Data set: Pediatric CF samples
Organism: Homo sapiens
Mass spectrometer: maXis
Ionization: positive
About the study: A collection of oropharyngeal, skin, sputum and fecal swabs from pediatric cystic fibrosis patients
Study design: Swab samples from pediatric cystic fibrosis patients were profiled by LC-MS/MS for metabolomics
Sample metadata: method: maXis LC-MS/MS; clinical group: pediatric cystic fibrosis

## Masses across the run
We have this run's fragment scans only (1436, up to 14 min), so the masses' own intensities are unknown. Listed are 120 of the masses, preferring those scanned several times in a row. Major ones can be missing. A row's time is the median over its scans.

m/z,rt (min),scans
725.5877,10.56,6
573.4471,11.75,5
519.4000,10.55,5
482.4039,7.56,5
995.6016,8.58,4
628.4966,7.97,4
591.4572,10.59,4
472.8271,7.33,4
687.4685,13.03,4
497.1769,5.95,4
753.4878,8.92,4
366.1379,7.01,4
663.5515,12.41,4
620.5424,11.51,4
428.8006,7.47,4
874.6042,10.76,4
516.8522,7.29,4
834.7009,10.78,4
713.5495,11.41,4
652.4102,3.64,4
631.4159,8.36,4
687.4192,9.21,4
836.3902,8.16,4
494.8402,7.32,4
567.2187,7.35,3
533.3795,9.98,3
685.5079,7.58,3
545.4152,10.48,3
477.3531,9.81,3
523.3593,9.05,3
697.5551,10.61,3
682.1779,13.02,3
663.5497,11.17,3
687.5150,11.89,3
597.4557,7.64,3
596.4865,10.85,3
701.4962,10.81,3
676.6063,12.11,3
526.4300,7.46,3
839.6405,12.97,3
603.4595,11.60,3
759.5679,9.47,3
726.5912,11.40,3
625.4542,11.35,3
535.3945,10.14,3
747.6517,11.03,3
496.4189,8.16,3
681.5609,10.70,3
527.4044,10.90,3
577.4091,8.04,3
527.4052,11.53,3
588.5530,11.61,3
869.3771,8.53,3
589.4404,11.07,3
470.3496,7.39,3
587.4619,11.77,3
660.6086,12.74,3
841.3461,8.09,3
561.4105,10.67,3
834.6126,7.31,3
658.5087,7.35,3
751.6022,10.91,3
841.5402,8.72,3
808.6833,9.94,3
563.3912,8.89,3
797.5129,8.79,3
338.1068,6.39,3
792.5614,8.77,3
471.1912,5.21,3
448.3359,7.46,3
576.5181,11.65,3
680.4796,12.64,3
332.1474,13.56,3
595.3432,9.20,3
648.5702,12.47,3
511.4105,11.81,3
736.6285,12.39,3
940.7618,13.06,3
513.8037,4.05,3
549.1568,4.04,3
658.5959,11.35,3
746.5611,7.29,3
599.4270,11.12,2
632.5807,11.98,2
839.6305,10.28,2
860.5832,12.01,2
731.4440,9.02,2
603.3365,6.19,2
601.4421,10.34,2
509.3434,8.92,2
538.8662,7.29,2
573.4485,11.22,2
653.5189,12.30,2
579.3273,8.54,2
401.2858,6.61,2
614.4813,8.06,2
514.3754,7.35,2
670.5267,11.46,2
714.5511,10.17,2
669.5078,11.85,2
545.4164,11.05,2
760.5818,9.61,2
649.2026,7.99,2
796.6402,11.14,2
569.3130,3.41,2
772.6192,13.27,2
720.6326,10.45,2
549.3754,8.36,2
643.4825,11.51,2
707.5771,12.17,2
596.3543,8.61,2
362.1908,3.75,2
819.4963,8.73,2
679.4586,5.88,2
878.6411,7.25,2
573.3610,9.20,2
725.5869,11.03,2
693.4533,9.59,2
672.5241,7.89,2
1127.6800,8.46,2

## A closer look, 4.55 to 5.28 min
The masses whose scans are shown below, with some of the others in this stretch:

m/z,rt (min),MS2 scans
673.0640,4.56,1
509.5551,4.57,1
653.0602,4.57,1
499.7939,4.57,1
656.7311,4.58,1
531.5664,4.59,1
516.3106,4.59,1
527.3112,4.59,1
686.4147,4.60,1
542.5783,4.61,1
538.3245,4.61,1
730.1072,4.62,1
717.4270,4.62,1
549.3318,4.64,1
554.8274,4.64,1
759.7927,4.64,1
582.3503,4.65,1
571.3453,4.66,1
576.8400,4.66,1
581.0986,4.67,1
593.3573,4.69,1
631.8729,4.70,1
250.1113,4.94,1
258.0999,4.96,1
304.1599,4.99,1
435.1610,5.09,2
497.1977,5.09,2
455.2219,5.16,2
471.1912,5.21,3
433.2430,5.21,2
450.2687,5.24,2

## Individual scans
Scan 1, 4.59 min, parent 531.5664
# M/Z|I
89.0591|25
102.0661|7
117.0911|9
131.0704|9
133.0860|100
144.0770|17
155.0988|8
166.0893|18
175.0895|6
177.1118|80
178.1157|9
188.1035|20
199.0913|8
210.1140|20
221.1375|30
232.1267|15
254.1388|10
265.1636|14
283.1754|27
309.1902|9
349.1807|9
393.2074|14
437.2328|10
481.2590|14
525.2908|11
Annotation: Fragments with one fitting formula: 133.0860 C6H13O3+, 131.0704 C6H11O3+, 117.0911 C6H13O2+, 89.0591 C4H9O2+. Commonly read as 133.0860 (polyethylene glycol unit), 89.0591 (polyethylene glycol unit), though other structures fit.

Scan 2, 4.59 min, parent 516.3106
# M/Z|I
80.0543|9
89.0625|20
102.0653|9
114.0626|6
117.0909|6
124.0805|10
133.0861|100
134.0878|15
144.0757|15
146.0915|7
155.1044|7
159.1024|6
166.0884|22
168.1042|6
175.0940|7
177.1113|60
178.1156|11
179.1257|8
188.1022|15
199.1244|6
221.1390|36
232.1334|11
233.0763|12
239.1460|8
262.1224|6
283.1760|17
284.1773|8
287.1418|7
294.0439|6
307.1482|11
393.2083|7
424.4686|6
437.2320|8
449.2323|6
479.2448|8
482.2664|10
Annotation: Fragments with one fitting formula: 146.0915 C5H12N3O2+, 144.0757 C5H10N3O2+, 133.0861 C6H13O3+, 117.0909 C6H13O2+, 102.0653 C3H8N3O+. Commonly read as 133.0861 (polyethylene glycol unit), though other structures fit.

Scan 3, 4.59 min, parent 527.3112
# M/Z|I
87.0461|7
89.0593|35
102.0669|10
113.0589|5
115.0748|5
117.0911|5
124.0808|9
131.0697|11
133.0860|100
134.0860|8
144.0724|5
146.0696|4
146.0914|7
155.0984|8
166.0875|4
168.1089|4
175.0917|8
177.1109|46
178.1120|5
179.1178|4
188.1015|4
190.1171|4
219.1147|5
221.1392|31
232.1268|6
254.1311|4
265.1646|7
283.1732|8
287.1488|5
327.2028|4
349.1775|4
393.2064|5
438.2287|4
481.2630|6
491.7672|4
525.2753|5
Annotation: Fragments with one fitting formula: 146.0914 C5H12N3O2+, 133.0860 C6H13O3+, 89.0593 C4H9O2+. Commonly read as 133.0860 (polyethylene glycol unit), 89.0593 (polyethylene glycol unit), though other structures fit.

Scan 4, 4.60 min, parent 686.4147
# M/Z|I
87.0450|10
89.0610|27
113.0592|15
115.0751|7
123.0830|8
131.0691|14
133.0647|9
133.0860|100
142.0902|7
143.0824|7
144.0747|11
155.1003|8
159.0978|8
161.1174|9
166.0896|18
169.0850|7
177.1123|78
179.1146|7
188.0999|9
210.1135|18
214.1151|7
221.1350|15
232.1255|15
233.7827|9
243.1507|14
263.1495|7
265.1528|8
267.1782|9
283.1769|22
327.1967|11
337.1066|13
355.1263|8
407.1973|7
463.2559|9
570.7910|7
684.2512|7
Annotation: Fragments with one fitting formula: 161.1174 C8H17O3+, 133.0860 C6H13O3+, 115.0751 C6H11O2+. Commonly read as 133.0860 (polyethylene glycol unit), though other structures fit.

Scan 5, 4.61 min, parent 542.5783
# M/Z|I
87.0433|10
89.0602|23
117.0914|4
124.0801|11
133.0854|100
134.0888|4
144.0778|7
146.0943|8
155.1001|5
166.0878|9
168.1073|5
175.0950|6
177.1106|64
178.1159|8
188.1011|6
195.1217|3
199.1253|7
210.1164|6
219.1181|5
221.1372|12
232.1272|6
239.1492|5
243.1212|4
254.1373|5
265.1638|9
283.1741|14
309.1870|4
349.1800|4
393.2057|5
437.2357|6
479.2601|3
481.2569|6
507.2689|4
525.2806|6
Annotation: Fragments with one fitting formula: 89.0602 C4H9O2+, 87.0433 C4H7O2+. Commonly read as 89.0602 (polyethylene glycol unit), though other structures fit.

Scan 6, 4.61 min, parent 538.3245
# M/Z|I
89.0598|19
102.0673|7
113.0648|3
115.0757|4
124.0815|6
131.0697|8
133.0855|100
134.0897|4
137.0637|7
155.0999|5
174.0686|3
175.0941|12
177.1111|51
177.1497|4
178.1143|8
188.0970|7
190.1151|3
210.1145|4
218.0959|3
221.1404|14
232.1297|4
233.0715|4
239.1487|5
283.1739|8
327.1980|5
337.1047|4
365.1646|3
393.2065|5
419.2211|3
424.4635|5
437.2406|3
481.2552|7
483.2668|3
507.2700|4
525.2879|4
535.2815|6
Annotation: Fragments with one fitting formula: 133.0855 C6H13O3+, 89.0598 C4H9O2+. Commonly read as 133.0855 (polyethylene glycol unit), 89.0598 (polyethylene glycol unit), though other structures fit. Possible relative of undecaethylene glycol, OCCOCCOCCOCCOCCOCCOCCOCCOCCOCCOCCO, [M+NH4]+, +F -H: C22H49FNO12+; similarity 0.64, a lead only.

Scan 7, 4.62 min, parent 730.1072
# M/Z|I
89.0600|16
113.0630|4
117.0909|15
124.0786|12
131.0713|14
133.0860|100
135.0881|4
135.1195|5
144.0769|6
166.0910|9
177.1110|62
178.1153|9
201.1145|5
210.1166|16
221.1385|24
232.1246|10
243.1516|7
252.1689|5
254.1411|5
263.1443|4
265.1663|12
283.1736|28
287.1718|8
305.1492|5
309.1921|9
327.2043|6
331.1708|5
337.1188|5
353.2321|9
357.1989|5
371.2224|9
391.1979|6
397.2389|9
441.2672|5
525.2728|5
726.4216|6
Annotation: Fragments with one fitting formula: 133.0860 C6H13O3+, 117.0909 C6H13O2+, 89.0600 C4H9O2+. Commonly read as 133.0860 (polyethylene glycol unit), 89.0600 (polyethylene glycol unit), though other structures fit.

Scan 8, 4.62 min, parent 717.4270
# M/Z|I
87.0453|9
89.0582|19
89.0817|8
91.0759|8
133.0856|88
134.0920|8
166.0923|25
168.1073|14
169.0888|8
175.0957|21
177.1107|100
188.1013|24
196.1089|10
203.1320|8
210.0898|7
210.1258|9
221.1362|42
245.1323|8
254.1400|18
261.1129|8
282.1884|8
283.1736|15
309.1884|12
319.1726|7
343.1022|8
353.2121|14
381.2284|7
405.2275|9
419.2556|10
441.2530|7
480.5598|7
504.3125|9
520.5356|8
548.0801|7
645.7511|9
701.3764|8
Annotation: Fragments with one fitting formula: 133.0856 C6H13O3+, 91.0759 C4H11O2+. Commonly read as 133.0856 (polyethylene glycol unit), though other structures fit.

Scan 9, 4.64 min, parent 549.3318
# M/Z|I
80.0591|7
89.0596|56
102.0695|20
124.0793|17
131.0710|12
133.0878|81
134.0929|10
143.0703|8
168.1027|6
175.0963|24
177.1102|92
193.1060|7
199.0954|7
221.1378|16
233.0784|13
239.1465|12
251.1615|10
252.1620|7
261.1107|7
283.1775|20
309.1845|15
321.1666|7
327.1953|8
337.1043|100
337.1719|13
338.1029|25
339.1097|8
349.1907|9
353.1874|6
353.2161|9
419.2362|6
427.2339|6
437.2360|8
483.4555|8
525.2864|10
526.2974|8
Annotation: Fragments with one fitting formula: 143.0703 C7H11O3+, 89.0596 C4H9O2+. Commonly read as 89.0596 (polyethylene glycol unit), though other structures fit.

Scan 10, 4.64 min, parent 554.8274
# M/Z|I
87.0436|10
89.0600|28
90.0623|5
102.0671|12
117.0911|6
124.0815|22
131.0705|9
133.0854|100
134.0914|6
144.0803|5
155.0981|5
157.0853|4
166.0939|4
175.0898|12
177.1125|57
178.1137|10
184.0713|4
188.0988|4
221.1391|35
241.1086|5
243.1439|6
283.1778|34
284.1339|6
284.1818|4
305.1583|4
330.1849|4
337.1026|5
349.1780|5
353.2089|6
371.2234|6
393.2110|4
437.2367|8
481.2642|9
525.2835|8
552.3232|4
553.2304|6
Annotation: Fragments with one fitting formula: 144.0803 C10H10N+, 131.0705 C6H11O3+, 117.0911 C6H13O2+, 89.0600 C4H9O2+, 87.0436 C4H7O2+. Commonly read as 89.0600 (polyethylene glycol unit), though other structures fit.

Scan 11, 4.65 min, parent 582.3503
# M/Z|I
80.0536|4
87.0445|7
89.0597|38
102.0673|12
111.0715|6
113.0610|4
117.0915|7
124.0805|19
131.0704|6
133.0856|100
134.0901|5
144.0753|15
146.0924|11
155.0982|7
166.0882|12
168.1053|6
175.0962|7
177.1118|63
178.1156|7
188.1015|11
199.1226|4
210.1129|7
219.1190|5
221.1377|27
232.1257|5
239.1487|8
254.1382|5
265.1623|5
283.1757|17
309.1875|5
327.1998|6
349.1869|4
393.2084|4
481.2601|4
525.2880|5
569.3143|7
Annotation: Fragments with one fitting formula: 133.0856 C6H13O3+, 131.0704 C6H11O3+, 117.0915 C6H13O2+, 89.0597 C4H9O2+, 87.0445 C4H7O2+. Commonly read as 133.0856 (polyethylene glycol unit), 89.0597 (polyethylene glycol unit), though other structures fit.

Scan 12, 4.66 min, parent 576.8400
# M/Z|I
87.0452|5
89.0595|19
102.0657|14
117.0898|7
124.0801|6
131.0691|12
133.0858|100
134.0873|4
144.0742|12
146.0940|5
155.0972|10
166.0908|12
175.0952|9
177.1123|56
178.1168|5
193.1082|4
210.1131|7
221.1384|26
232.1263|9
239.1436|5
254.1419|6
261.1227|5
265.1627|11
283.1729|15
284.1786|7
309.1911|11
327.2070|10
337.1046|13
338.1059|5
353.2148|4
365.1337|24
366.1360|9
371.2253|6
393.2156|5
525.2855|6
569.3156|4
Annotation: Fragments with one fitting formula: 133.0858 C6H13O3+, 102.0657 C3H8N3O+, 89.0595 C4H9O2+. Commonly read as 133.0858 (polyethylene glycol unit), 89.0595 (polyethylene glycol unit), though other structures fit.

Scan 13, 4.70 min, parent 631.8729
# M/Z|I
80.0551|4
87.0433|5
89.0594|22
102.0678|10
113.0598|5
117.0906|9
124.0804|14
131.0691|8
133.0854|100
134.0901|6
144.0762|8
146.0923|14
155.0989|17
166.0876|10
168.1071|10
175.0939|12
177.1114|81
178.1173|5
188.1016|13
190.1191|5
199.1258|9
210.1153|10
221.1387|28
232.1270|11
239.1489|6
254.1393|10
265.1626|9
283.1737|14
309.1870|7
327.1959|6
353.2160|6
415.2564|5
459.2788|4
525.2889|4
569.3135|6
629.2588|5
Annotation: Fragments with one fitting formula: 144.0762 C5H10N3O2+, 117.0906 C6H13O2+, 89.0594 C4H9O2+. Commonly read as 89.0594 (polyethylene glycol unit), though other structures fit.

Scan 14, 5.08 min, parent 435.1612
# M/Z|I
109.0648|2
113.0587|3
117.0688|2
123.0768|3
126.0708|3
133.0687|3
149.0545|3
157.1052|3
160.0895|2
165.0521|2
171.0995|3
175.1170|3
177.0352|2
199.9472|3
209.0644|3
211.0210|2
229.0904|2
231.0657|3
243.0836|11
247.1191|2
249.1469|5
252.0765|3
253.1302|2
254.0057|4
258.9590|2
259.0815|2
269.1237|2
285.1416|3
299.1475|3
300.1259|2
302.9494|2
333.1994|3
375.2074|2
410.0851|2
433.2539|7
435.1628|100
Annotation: Ion formula probably C20H28NaO9+.

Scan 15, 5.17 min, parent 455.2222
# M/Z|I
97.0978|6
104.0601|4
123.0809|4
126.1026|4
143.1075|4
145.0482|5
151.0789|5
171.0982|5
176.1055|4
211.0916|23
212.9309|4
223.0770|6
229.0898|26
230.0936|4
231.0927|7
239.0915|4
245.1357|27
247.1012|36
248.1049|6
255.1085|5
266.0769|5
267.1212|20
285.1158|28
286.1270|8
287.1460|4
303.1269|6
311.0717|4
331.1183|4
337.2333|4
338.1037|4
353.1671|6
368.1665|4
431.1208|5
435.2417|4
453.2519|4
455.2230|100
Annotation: Ion formula probably C21H36NaO9+. This ion alone may not settle the call.

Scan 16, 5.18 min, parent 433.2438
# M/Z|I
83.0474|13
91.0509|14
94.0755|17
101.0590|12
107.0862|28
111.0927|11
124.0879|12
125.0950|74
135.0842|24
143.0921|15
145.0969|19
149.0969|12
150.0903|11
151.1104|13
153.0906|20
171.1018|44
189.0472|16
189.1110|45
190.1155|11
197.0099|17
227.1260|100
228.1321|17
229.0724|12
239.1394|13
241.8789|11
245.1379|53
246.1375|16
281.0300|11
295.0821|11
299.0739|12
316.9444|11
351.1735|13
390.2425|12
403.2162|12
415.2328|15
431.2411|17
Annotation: Ion formula probably C21H37O9+.
Annotated peaks:
101.0590 = C5H9O2+
107.0862 = C8H11+
125.0950 = C8H13O+
151.1104 = C10H15O+
153.0906 = C9H13O2+
171.1018 = C9H15O3+
189.1110 = C9H17O4+
227.1260 = C12H19O4+
245.1379 = C12H21O5+
415.2328 = C21H35O8+ (H2O lost)

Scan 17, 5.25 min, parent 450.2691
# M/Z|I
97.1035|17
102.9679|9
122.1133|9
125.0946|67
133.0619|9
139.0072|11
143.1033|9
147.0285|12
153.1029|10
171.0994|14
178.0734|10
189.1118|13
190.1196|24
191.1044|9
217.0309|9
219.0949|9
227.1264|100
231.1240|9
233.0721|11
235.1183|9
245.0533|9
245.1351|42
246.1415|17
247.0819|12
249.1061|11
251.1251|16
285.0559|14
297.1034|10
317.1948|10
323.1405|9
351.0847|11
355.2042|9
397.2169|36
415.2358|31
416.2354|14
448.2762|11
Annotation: Ion formula probably C21H40NO9+.

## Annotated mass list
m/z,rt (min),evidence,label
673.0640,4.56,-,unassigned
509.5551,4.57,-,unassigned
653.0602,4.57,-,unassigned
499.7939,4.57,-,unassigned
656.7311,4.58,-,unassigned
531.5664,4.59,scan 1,unassigned
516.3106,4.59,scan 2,unassigned
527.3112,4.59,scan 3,unassigned
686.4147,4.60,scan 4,unassigned
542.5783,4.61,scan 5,unassigned
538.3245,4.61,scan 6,unassigned
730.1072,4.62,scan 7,unassigned
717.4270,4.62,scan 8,unassigned
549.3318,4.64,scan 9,unassigned
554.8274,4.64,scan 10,unassigned
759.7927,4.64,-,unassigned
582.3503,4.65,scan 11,unassigned
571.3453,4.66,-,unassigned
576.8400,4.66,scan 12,unassigned
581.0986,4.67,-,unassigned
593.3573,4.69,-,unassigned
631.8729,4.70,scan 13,unassigned
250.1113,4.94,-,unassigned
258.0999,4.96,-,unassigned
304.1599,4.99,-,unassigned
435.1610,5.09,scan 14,tentatively C20H28NaO9+
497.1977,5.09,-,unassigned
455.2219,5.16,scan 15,tentatively C21H36NaO9+
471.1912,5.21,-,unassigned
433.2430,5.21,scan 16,tentatively C21H37O9+
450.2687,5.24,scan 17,tentatively C21H40NO9+